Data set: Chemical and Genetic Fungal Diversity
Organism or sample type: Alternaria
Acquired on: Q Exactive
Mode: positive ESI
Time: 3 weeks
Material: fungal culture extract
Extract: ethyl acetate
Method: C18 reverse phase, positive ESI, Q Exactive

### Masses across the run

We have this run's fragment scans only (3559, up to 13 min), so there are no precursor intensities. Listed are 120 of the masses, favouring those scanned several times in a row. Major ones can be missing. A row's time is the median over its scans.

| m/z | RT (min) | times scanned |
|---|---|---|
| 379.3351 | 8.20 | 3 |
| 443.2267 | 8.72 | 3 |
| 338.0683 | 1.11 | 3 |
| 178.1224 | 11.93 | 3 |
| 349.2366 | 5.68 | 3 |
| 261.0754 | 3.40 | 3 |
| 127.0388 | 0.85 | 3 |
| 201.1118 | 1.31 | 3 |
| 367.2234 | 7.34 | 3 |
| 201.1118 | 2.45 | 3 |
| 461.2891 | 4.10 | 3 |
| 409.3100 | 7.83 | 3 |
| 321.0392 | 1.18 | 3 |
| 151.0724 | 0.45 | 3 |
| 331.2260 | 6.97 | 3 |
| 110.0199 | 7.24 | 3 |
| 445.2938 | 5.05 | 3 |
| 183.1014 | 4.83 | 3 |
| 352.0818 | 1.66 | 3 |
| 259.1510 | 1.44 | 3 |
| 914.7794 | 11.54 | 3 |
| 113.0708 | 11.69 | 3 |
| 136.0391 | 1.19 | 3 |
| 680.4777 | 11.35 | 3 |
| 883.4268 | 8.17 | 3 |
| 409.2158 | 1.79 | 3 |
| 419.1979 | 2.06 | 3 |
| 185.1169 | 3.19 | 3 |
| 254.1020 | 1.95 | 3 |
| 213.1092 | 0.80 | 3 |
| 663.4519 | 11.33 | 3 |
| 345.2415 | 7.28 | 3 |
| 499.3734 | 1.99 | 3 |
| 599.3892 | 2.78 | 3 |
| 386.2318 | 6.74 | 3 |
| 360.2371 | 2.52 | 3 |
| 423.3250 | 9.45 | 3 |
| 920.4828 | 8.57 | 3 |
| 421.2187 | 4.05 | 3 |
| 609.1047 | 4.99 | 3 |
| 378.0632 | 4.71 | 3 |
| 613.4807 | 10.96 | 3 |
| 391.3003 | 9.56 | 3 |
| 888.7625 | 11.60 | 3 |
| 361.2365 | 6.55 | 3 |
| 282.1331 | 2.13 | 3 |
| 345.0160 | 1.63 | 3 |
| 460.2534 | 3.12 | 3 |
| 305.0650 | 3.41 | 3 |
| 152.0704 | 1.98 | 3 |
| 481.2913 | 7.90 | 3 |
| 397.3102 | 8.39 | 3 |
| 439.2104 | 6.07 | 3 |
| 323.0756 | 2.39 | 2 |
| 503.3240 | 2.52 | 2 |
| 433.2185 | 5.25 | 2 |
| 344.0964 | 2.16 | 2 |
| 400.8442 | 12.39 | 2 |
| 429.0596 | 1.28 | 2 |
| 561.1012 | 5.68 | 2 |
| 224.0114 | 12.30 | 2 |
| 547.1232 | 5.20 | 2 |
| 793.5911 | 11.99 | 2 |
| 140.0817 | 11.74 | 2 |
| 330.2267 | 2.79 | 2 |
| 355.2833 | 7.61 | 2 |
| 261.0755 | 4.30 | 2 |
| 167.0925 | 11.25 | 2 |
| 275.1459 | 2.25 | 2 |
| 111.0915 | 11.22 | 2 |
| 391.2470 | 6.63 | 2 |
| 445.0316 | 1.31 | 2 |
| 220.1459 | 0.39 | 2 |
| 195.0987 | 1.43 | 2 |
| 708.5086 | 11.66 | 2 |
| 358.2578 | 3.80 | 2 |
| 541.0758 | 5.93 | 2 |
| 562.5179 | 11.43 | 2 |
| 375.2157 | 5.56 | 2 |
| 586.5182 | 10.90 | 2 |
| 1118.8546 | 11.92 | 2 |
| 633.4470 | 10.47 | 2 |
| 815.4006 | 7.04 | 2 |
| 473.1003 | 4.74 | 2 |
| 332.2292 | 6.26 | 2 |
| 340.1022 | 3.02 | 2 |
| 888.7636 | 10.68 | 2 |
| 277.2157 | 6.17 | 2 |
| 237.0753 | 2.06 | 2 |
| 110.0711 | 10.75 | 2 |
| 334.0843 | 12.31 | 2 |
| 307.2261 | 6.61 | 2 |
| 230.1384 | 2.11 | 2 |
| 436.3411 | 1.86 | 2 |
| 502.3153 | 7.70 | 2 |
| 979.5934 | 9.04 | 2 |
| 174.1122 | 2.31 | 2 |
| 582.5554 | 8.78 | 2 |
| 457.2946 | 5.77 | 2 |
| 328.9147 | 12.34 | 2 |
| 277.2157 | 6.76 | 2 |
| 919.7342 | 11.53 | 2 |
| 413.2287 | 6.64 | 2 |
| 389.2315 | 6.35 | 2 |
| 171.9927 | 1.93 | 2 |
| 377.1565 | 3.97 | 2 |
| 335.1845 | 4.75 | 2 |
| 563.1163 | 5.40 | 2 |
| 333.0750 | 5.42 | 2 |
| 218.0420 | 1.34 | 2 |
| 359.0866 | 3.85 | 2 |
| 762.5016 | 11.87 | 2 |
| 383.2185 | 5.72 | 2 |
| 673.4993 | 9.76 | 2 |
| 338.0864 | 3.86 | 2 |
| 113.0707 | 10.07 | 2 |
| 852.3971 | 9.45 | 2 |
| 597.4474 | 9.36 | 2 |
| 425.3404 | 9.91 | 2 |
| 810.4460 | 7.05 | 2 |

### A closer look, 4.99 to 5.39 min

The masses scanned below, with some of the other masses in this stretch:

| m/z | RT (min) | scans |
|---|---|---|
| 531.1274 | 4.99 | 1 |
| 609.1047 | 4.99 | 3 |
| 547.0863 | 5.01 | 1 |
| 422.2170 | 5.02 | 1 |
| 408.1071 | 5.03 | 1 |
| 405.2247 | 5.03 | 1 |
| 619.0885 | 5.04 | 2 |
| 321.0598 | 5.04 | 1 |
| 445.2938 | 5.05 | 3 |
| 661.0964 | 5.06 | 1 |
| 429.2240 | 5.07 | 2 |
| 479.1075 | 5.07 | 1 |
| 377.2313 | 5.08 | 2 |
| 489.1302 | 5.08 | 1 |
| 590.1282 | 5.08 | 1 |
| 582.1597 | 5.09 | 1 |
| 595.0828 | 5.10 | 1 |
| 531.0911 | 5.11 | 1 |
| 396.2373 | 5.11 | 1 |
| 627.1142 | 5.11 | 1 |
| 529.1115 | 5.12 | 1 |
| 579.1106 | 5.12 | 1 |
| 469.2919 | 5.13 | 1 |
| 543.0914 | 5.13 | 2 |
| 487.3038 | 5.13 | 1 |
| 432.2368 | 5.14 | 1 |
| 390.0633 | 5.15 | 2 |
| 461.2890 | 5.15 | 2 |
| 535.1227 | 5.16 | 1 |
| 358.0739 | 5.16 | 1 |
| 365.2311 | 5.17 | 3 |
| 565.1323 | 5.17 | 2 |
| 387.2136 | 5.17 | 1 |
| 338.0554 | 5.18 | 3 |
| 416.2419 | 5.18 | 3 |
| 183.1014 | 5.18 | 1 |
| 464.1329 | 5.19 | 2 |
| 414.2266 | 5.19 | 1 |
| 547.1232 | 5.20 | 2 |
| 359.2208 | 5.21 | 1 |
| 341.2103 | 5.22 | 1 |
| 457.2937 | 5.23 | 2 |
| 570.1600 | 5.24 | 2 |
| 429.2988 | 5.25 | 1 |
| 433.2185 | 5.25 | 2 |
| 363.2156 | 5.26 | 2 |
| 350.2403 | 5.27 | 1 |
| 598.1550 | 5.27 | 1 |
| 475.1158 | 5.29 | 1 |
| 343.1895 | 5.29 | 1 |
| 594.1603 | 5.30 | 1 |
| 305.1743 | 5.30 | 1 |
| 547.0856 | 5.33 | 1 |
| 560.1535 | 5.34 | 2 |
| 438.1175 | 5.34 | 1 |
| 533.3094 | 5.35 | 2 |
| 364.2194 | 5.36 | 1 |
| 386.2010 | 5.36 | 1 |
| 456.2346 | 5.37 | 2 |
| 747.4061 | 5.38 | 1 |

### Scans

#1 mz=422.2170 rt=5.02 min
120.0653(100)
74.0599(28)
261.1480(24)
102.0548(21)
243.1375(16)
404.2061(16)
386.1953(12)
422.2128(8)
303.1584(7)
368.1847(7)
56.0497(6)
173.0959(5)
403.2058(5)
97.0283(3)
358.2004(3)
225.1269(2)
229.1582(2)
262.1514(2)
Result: Ion C22H32NO7+, likely [M+H]+ of C22H31NO7; structure open. (p = 0.88).
Peak formulas, by exact mass: 56.0497 C3H6N+ | 74.0599 C3H8NO+ | 102.0548 C4H8NO2+ | 120.0653 C4H10NO3+ | 173.0959 C12H13O+ | 243.1375 C16H19O2+ | 261.1480 C16H21O3+ | 303.1584 C18H23O4+ | 368.1847 C22H26NO4+ (3 H2O lost) | 386.1953 C22H28NO5+ (2 H2O lost) | 404.2061 C22H30NO6+ (H2O lost) | 422.2128 C22H32NO7+ (precursor)

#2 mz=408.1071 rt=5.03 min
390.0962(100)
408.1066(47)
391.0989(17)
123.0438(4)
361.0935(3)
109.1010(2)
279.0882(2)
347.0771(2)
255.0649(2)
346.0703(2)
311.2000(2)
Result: Best ion formula, uncertain: C22H18NO7+. (p = 0.68).
Peak formulas, by exact mass: 390.0962 C22H16NO6+ (H2O lost) | 408.1066 C22H18NO7+ (precursor)

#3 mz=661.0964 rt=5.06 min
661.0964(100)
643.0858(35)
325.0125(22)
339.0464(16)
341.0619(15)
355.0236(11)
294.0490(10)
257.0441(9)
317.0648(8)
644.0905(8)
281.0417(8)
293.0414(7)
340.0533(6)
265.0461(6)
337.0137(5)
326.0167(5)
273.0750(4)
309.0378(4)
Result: Ion C31H26NaO13S+, likely [M+Na]+ of C31H26O13S; structure open. Another ion of the same compound would help confirm this. (p = 0.71).
Peak formulas, by exact mass: 265.0461 C14H10NaO4+ | 273.0750 C15H13O5+ | 317.0648 C16H13O7+ | 340.0533 C20H13NaO2S+• | 643.0858 C31H24NaO12S+ (H2O lost) | 661.0964 C31H26NaO13S+ (precursor)

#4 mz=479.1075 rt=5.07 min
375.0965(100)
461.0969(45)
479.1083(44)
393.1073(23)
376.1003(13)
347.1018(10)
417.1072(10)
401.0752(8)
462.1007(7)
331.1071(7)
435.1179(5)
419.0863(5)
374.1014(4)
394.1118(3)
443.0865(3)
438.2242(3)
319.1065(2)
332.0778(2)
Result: Probably not a sample metabolite as such: iron adduct ion, FeC17H29NO11+. (p = 0.63)

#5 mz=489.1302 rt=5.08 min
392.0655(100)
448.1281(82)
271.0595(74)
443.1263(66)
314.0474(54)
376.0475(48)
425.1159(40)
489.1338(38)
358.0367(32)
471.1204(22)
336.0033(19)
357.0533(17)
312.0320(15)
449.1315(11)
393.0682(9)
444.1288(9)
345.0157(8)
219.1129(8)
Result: Neutral losses: H2O to 471.1204. Tentative formulas, best first: C20H23F2N2O10+, score 0.11.

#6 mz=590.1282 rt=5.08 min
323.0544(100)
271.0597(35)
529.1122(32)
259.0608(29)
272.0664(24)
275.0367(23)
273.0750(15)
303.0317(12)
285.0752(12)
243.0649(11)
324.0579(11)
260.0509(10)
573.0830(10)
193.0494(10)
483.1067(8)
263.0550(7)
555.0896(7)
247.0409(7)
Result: Best ion formula, uncertain: C30H24NO12+. Another ion of the same compound would help confirm this. (p = 0.67).
Peak formulas, by exact mass: 193.0494 C10H9O4+ | 243.0649 C14H11O4+ | 263.0550 C13H11O6+ | 271.0597 C15H11O5+ | 273.0750 C15H13O5+ | 285.0752 C16H13O5+ | 323.0544 C18H11O6+ | 483.1067 C28H19O8+ | 529.1122 C29H21O10+ (CH3NO2 lost) | 555.0896 C30H19O11+ (H2O + NH3 lost)

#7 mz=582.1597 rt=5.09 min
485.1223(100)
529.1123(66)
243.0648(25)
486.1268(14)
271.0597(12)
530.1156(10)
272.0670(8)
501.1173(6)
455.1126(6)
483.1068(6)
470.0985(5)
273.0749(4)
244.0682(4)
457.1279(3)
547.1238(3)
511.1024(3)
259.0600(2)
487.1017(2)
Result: Ion C29H28NO12+, likely [M+NH4]+ of C29H24O12; structure open. (p = 0.98).
Peak formulas, by exact mass: 243.0648 C14H11O4+ | 271.0597 C15H11O5+ | 273.0749 C15H13O5+ | 455.1126 C27H19O7+ | 483.1068 C28H19O8+ | 485.1223 C28H21O8+ | 501.1173 C28H21O9+ | 529.1123 C29H21O10+ (2 H2O + NH3 lost)

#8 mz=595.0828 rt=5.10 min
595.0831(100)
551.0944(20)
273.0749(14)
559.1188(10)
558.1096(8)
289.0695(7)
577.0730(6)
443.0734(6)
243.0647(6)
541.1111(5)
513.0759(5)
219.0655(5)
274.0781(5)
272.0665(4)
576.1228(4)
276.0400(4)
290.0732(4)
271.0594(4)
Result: Ion C30H20NaO12+, likely [M+Na]+ of C30H20O12; structure open. Another ion of the same compound would help confirm this. (p = 0.73).
Peak formulas, by exact mass: 219.0655 C12H11O4+ | 243.0647 C14H11O4+ | 271.0594 C15H11O5+ | 272.0665 C15H12O5+• | 273.0749 C15H13O5+ | 289.0695 C15H13O6+ | 443.0734 C23H16NaO8+ | 551.0944 C29H20NaO10+ (CO2 lost) | 577.0730 C30H18NaO11+ (H2O lost) | 595.0831 C30H20NaO12+ (precursor)

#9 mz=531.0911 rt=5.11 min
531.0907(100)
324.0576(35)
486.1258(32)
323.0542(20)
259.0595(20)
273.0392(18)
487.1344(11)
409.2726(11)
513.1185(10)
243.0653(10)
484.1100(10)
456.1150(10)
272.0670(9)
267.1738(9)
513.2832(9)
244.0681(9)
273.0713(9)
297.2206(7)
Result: Ion formula C28H19O11+; adduct and structure open. This scan alone may not settle the call.

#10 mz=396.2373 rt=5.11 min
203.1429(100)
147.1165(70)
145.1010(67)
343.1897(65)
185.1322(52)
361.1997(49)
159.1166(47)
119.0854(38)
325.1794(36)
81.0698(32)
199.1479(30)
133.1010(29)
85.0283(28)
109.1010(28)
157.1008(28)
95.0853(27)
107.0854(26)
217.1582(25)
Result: Ion formula C21H34NO6+; adduct and structure open. (p = 1.00).
Peak formulas, by exact mass: 81.0698 C6H9+ | 85.0283 C4H5O2+ | 95.0853 C7H11+ | 107.0854 C8H11+ | 109.1010 C8H13+ | 119.0854 C9H11+ | 133.1010 C10H13+ | 145.1010 C11H13+ | 147.1165 C11H15+ | 157.1008 C12H13+ | 159.1166 C12H15+ | 185.1322 C14H17+ | 199.1479 C15H19+ | 203.1429 C14H19O+ | 217.1582 C15H21O+ | 325.1794 C21H25O3+ | 343.1897 C21H27O4+ (2 H2O + NH3 lost) | 361.1997 C21H29O5+ (H2O + NH3 lost)

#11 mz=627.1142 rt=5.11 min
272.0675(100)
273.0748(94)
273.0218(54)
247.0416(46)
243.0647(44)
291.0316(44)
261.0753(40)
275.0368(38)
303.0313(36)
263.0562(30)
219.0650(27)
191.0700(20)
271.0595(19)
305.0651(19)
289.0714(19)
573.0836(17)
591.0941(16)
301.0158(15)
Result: Best ion formula, uncertain: C30H27O13S+. Another ion of the same compound would help confirm this. (p = 0.64).
Peak formulas, by exact mass: 191.0700 C11H11O3+ | 219.0650 C12H11O4+ | 243.0647 C14H11O4+ | 247.0416 C13H11O3S+ | 261.0753 C14H13O5+ | 271.0595 C15H11O5+ | 272.0675 C15H12O5+• | 273.0218 C14H9O4S+ | 273.0748 C15H13O5+ | 275.0368 C14H11O4S+ | 291.0316 C14H11O5S+ | 301.0158 C15H9O5S+ | 303.0313 C15H11O5S+ | 305.0651 C15H13O7+ | 573.0836 C30H21O10S+ (3 H2O lost) | 591.0941 C30H23O11S+ (2 H2O lost)

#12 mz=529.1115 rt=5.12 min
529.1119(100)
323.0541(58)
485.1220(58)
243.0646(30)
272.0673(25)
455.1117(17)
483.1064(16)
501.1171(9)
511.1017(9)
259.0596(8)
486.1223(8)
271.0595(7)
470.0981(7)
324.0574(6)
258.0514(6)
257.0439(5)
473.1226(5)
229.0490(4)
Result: Comes out with scan 7, and the two masses fit one molecule, C29H24O12, as [M+NH4]+ there and [M+H-2H2O]+ here. So this ion is probably C29H21O10+.
Peak formulas, by exact mass: 229.0490 C13H9O4+ | 243.0646 C14H11O4+ | 257.0439 C14H9O5+ | 259.0596 C14H11O5+ | 271.0595 C15H11O5+ | 272.0673 C15H12O5+• | 323.0541 C18H11O6+ | 455.1117 C27H19O7+ (C2H2O3 lost) | 470.0981 C27H18O8+• | 473.1226 C27H21O8+ (C2O2 lost) | 483.1064 C28H19O8+ (CH2O2 lost) | 485.1220 C28H21O8+ (CO2 lost) | 501.1171 C28H21O9+ (CO lost) | 511.1017 C29H19O9+ (H2O lost) | 529.1119 C29H21O10+ (precursor)

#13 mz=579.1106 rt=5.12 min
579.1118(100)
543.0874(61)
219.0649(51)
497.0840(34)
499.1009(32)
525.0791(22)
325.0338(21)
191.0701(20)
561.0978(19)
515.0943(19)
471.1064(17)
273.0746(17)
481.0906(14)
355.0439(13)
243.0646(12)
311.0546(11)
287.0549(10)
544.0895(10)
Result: Ion C29H23O13+, likely [M+H]+ of C29H22O13; structure open. (p = 0.86).
Peak formulas, by exact mass: 191.0701 C11H11O3+ | 219.0649 C12H11O4+ | 243.0646 C14H11O4+ | 273.0746 C15H13O5+ | 287.0549 C15H11O6+ | 311.0546 C17H11O6+ | 325.0338 C17H9O7+ | 355.0439 C18H11O8+ | 471.1064 C27H19O8+ | 481.0906 C28H17O8+ | 499.1009 C28H19O9+ (CH4O4 lost) | 525.0791 C29H17O10+ (3 H2O lost) | 579.1118 C29H23O13+ (precursor)

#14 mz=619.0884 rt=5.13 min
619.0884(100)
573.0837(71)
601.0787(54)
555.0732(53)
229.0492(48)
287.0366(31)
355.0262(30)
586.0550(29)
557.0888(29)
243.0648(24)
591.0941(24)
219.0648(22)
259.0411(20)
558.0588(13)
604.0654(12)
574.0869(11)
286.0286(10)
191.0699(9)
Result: Neutral losses: H2O to 601.0787, CO to 591.0941, CH2O2 to 573.0837, CH2O2 + H2O to 555.0732.

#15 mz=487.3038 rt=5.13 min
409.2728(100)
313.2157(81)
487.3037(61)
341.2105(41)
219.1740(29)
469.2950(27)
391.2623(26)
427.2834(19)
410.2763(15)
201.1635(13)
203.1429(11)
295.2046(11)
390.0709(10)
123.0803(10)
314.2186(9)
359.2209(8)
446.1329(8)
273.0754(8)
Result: Ion formula C29H43O6+; adduct and structure open. (p = 1.00).
Peak formulas, by exact mass: 123.0803 C8H11O+ | 201.1635 C15H21+ | 203.1429 C14H19O+ | 219.1740 C15H23O+ | 273.0754 C15H13O5+ | 295.2046 C21H27O+ | 313.2157 C21H29O2+ | 341.2105 C22H29O3+ | 359.2209 C22H31O4+ | 391.2623 C27H35O2+ | 409.2728 C27H37O3+ (C2H6O3 lost) | 427.2834 C27H39O4+ (C2H4O2 lost) | 469.2950 C29H41O5+ (H2O lost) | 487.3037 C29H43O6+ (precursor)

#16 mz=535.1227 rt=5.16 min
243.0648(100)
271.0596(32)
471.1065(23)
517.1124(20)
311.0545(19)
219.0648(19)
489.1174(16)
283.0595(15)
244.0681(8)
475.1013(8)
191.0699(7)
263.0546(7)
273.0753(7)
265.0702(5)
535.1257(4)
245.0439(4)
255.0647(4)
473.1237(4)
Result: Ion formula C28H23O11+; adduct and structure open. (p = 0.96).
Peak formulas, by exact mass: 191.0699 C11H11O3+ | 219.0648 C12H11O4+ | 243.0648 C14H11O4+ | 245.0439 C13H9O5+ | 263.0546 C13H11O6+ | 265.0702 C13H13O6+ | 271.0596 C15H11O5+ | 273.0753 C15H13O5+ | 283.0595 C16H11O5+ | 311.0545 C17H11O6+ | 471.1065 C27H19O8+ (CH2O2 + H2O lost) | 475.1013 C26H19O9+ (C2H4O2 lost) | 489.1174 C27H21O9+ (CH2O2 lost) | 517.1124 C28H21O10+ (H2O lost) | 535.1257 C28H23O11+ (precursor)

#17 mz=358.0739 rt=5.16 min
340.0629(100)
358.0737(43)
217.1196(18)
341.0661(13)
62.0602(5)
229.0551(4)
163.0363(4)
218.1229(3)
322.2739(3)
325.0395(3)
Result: Neutral losses: H2O to 340.0629. Tentative formulas, best first: C12H17NNaO10+, score 0.74; C18H16NO5S+, score 0.25. The first would be C12H17NO10 as [M+Na]+. If C12H17NNaO10+: fragments: 340.0629 C12H15NNaO9+, 229.0551 C6H13O9+, 62.0602 C2H8NO+.

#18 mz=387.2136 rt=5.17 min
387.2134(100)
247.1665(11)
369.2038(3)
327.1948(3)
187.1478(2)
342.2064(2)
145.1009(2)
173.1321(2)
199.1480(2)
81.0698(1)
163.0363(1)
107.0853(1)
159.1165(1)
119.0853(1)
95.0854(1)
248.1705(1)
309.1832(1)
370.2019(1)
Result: Ion C21H32NaO5+, likely [M+Na]+ of C21H32O5; structure open. (p = 0.91).
Peak formulas, by exact mass: 81.0698 C6H9+ | 95.0854 C7H11+ | 107.0853 C8H11+ | 119.0853 C9H11+ | 145.1009 C11H13+ | 159.1165 C12H15+ | 163.0363 C7H8NaO3+ | 173.1321 C13H17+ | 187.1478 C14H19+ | 199.1480 C15H19+ | 247.1665 C14H24NaO2+ | 327.1948 C21H27O3+ | 369.2038 C21H30NaO4+ (H2O lost) | 387.2134 C21H32NaO5+ (precursor)

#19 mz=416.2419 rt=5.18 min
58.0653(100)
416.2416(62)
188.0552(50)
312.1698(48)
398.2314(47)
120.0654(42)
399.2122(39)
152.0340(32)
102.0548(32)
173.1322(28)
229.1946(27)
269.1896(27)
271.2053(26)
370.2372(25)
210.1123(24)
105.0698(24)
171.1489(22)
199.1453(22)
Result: Ion C24H34NO5+, likely [M+H]+ of C24H33NO5; structure open. This scan alone may not settle the call. (p = 0.76).
Peak formulas, by exact mass: 58.0653 C3H8N+ | 102.0548 C4H8NO2+ | 105.0698 C8H9+ | 120.0654 C4H10NO3+ | 152.0340 C7H6NO3+ | 173.1322 C13H17+ | 188.0552 C7H10NO5+ | 210.1123 C11H16NO3+ | 229.1946 C17H25+ | 269.1896 C19H25O+ | 271.2053 C19H27O+ | 370.2372 C23H32NO3+ (CH2O2 lost) | 398.2314 C24H32NO4+ (H2O lost) | 416.2416 C24H34NO5+ (precursor)

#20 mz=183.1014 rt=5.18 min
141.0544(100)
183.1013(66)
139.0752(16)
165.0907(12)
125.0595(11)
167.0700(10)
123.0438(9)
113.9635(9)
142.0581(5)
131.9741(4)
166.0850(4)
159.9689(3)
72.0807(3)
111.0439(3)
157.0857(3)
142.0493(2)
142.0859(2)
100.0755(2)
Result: Ion C10H15O3+, likely [M+H]+ of C10H14O3; structure open. (p = 0.90).
Peak formulas, by exact mass: 123.0438 C7H7O2+ (C3H8O lost) | 125.0595 C7H9O2+ (C3H6O lost) | 139.0752 C8H11O2+ (C2H4O lost) | 141.0544 C7H9O3+ (C3H6 lost) | 165.0907 C10H13O2+ (H2O lost) | 167.0700 C9H11O3+ (CH4 lost) | 183.1013 C10H15O3+ (precursor)

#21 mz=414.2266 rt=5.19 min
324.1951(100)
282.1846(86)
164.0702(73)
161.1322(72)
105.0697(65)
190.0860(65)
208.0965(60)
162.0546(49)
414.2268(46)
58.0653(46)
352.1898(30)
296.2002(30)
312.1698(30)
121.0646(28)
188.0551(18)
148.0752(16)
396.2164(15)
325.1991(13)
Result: Ion formula C24H32NO5+; adduct and structure open. (p = 0.99).
Peak formulas, by exact mass: 58.0653 C3H8N+ | 105.0697 C8H9+ | 121.0646 C8H9O+ | 148.0752 C9H10NO+ | 161.1322 C12H17+ | 162.0546 C9H8NO2+ | 164.0702 C9H10NO2+ | 188.0551 C7H10NO5+ | 190.0860 C11H12NO2+ | 208.0965 C11H14NO3+ | 282.1846 C19H24NO+ | 296.2002 C20H26NO+ | 324.1951 C21H26NO2+ (C3H6O3 lost) | 352.1898 C22H26NO3+ (C2H6O2 lost) | 396.2164 C24H30NO4+ (H2O lost) | 414.2268 C24H32NO5+ (precursor)

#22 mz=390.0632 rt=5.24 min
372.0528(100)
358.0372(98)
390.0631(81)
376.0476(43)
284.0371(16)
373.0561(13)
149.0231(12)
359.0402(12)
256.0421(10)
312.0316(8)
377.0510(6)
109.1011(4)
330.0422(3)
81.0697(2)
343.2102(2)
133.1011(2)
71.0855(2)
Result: Ion C18H16NO7S+, likely [M+H]+ of C18H15NO7S; structure open. (p = 0.79).
Peak formulas, by exact mass: 149.0231 C8H5O3+ | 256.0421 C14H10NO2S+ | 284.0371 C15H10NO3S+ | 312.0316 C16H10NO4S+ (C2H6O3 lost) | 358.0372 C17H12NO6S+ (CH4O lost) | 372.0528 C18H14NO6S+ (H2O lost) | 376.0476 C17H14NO7S+ (CH2 lost) | 390.0631 C18H16NO7S+ (precursor)

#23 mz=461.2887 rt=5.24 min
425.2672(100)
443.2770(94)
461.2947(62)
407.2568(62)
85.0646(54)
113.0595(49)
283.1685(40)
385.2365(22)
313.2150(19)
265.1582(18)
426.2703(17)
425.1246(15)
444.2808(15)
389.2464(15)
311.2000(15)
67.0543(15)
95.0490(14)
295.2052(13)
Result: Neutral losses: 2 H2O to 425.2672, 3 H2O to 407.2568. Fragments with one fitting formula: 113.0595 C6H9O2+, 95.0490 C6H7O+, 85.0646 C5H9O+, 67.0543 C5H7+.

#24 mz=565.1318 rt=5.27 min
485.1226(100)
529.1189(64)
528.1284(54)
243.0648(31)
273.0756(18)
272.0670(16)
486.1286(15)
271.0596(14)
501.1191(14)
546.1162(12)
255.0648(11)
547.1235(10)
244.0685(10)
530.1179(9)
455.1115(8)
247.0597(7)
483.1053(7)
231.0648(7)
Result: Elutes with scan 7, and together they fit one molecule, C29H24O12, as [M+NH4]+ there and [M+H]+ here. The ion is then C29H25O12+.
Candidates for C29H24O12 [M+H]+, with the chance of each: COc1cc(O)c(C(=O)O)c(-c2c(C)cc(O)c(O)c2-c2c(O)c(O)cc(C)c2-c2cc(O)cc(O)c2C(=O)O)c1 (in silico) (13%) | other (87%)
Peak formulas, by exact mass: 231.0648 C13H11O4+ | 243.0648 C14H11O4+ | 247.0597 C13H11O5+ | 255.0648 C15H11O4+ | 271.0596 C15H11O5+ | 272.0670 C15H12O5+• | 273.0756 C15H13O5+ | 455.1115 C27H19O7+ | 483.1053 C28H19O8+ | 485.1226 C28H21O8+ (CH4O4 lost) | 546.1162 C29H22O11+• | 547.1235 C29H23O11+ (H2O lost)

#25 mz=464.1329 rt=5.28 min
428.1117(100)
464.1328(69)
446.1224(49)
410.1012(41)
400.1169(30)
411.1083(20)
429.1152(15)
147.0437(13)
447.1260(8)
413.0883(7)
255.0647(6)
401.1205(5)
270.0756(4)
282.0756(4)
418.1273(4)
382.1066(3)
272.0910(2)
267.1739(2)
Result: Ion formula C25H22NO8+; adduct and structure open. (p = 0.99).
Peak formulas, by exact mass: 147.0437 C9H7O2+ | 255.0647 C15H11O4+ | 270.0756 C15H12NO4+ | 400.1169 C24H18NO5+ (CH2O2 + H2O lost) | 410.1012 C25H16NO5+ (3 H2O lost) | 411.1083 C25H17NO5+• | 428.1117 C25H18NO6+ (2 H2O lost) | 446.1224 C25H20NO7+ (H2O lost) | 464.1328 C25H22NO8+ (precursor)

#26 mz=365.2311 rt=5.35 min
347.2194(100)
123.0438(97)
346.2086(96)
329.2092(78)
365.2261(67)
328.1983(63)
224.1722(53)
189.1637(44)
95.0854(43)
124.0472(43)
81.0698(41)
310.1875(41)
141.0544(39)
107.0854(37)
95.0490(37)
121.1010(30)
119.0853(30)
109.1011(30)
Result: Neutral losses: 2 H2O to 329.2092. Fragments with one fitting formula: 141.0544 C7H9O3+, 123.0438 C7H7O2+, 121.1010 C9H13+, 119.0853 C9H11+, 109.1011 C8H13+, 107.0854 C8H11+, 95.0854 C7H11+, 95.0490 C6H7O+, 81.0698 C6H9+.

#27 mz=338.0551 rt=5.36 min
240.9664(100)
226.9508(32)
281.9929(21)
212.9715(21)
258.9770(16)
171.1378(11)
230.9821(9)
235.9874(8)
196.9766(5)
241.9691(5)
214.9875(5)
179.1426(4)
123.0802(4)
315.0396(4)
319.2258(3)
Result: Likely inorganic or metal-containing ion. (p = 0.80)

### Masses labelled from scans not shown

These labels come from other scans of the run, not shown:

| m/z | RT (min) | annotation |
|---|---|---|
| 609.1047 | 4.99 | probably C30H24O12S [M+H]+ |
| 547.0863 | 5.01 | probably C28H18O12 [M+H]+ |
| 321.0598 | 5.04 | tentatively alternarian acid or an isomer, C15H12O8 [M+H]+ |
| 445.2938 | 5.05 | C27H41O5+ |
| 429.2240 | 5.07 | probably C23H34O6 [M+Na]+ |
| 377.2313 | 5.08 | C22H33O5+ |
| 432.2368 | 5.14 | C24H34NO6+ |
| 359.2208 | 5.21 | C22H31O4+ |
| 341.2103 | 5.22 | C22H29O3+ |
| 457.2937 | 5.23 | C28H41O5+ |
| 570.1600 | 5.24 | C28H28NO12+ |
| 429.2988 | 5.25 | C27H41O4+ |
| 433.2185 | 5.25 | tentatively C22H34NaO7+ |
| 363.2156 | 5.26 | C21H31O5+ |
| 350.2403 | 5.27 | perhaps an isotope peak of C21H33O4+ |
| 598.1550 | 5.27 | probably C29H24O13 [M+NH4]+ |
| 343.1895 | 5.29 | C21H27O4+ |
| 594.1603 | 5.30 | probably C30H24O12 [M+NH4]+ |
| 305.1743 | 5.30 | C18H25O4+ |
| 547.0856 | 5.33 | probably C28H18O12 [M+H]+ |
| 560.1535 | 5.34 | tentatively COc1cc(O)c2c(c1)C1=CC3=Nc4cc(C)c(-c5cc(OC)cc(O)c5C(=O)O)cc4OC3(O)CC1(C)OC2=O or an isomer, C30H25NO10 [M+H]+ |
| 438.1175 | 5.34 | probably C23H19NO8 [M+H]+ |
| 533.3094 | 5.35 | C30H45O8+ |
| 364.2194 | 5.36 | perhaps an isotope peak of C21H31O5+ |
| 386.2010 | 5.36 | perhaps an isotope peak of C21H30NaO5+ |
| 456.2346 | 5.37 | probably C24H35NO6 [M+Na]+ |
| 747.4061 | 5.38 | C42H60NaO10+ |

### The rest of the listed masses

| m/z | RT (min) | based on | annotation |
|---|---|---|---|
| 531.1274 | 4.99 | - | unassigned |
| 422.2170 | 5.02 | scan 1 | probably C22H31NO7 [M+H]+ |
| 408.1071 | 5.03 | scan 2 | tentatively C22H18NO7+ |
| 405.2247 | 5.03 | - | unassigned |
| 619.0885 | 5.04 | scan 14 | unassigned |
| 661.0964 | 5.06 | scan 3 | probably C31H26O13S [M+Na]+ |
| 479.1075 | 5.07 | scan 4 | probably an iron adduct ion |
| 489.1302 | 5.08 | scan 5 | unassigned |
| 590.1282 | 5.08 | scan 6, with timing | probably [M+NH4]+ of the molecule that gives 595.0828 (C30H20O12) |
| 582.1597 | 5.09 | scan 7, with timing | probably [M+NH4]+ of the molecule that gives 565.1323 (C29H24O12) |
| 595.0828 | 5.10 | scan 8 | probably C30H20O12 [M+Na]+ |
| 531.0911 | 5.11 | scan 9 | probably C28H19O11+ |
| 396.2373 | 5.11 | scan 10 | C21H34NO6+ |
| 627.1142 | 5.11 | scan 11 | tentatively C30H27O13S+ |
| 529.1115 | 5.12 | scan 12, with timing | probably [M+H-2H2O]+ of the molecule that gives 565.1323 (C29H24O12) |
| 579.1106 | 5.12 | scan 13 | probably C29H22O13 [M+H]+ |
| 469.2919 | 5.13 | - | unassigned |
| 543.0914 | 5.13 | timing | probably [M+H-2H2O]+ of the molecule that gives 579.1106 (C29H22O13) |
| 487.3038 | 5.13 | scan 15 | C29H43O6+ |
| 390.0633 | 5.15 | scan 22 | probably C18H15NO7S [M+H]+ |
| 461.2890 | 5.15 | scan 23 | unassigned |
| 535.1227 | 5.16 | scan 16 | C28H23O11+ |
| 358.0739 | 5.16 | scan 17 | unassigned |
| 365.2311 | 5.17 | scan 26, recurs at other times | unassigned (perhaps background, or a peak's tail) |
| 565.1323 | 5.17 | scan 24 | probably C29H24O12 [M+H]+ |
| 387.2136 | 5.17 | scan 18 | probably C21H32O5 [M+Na]+ |
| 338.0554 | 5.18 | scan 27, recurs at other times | probably an inorganic or metal-containing ion (perhaps background, or a peak's tail) |
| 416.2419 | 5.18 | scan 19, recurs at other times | probably C24H33NO5 [M+H]+ (perhaps background, or a peak's tail) |
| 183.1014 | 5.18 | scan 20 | probably C10H14O3 [M+H]+ |
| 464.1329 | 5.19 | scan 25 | C25H22NO8+ |
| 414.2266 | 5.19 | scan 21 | C24H32NO5+ |
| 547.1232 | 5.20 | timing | probably [M+H-H2O]+ of the molecule that gives 565.1323 (C29H24O12) |
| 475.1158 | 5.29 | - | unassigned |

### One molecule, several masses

- At 5.10 min, 2 masses probably come from one molecule, C30H20O12: 595.0828 [M+Na]+ and 590.1282 [M+NH4]+.
- At 5.12 min, 2 masses probably come from one molecule, C29H22O13: 579.1106 [M+H]+ and 543.0914 [M+H-2H2O]+.
- At 5.17 min, 4 masses probably come from one molecule, C29H24O12: 565.1323 [M+H]+, 582.1597 [M+NH4]+, 547.1232 [M+H-H2O]+ and 529.1115 [M+H-2H2O]+.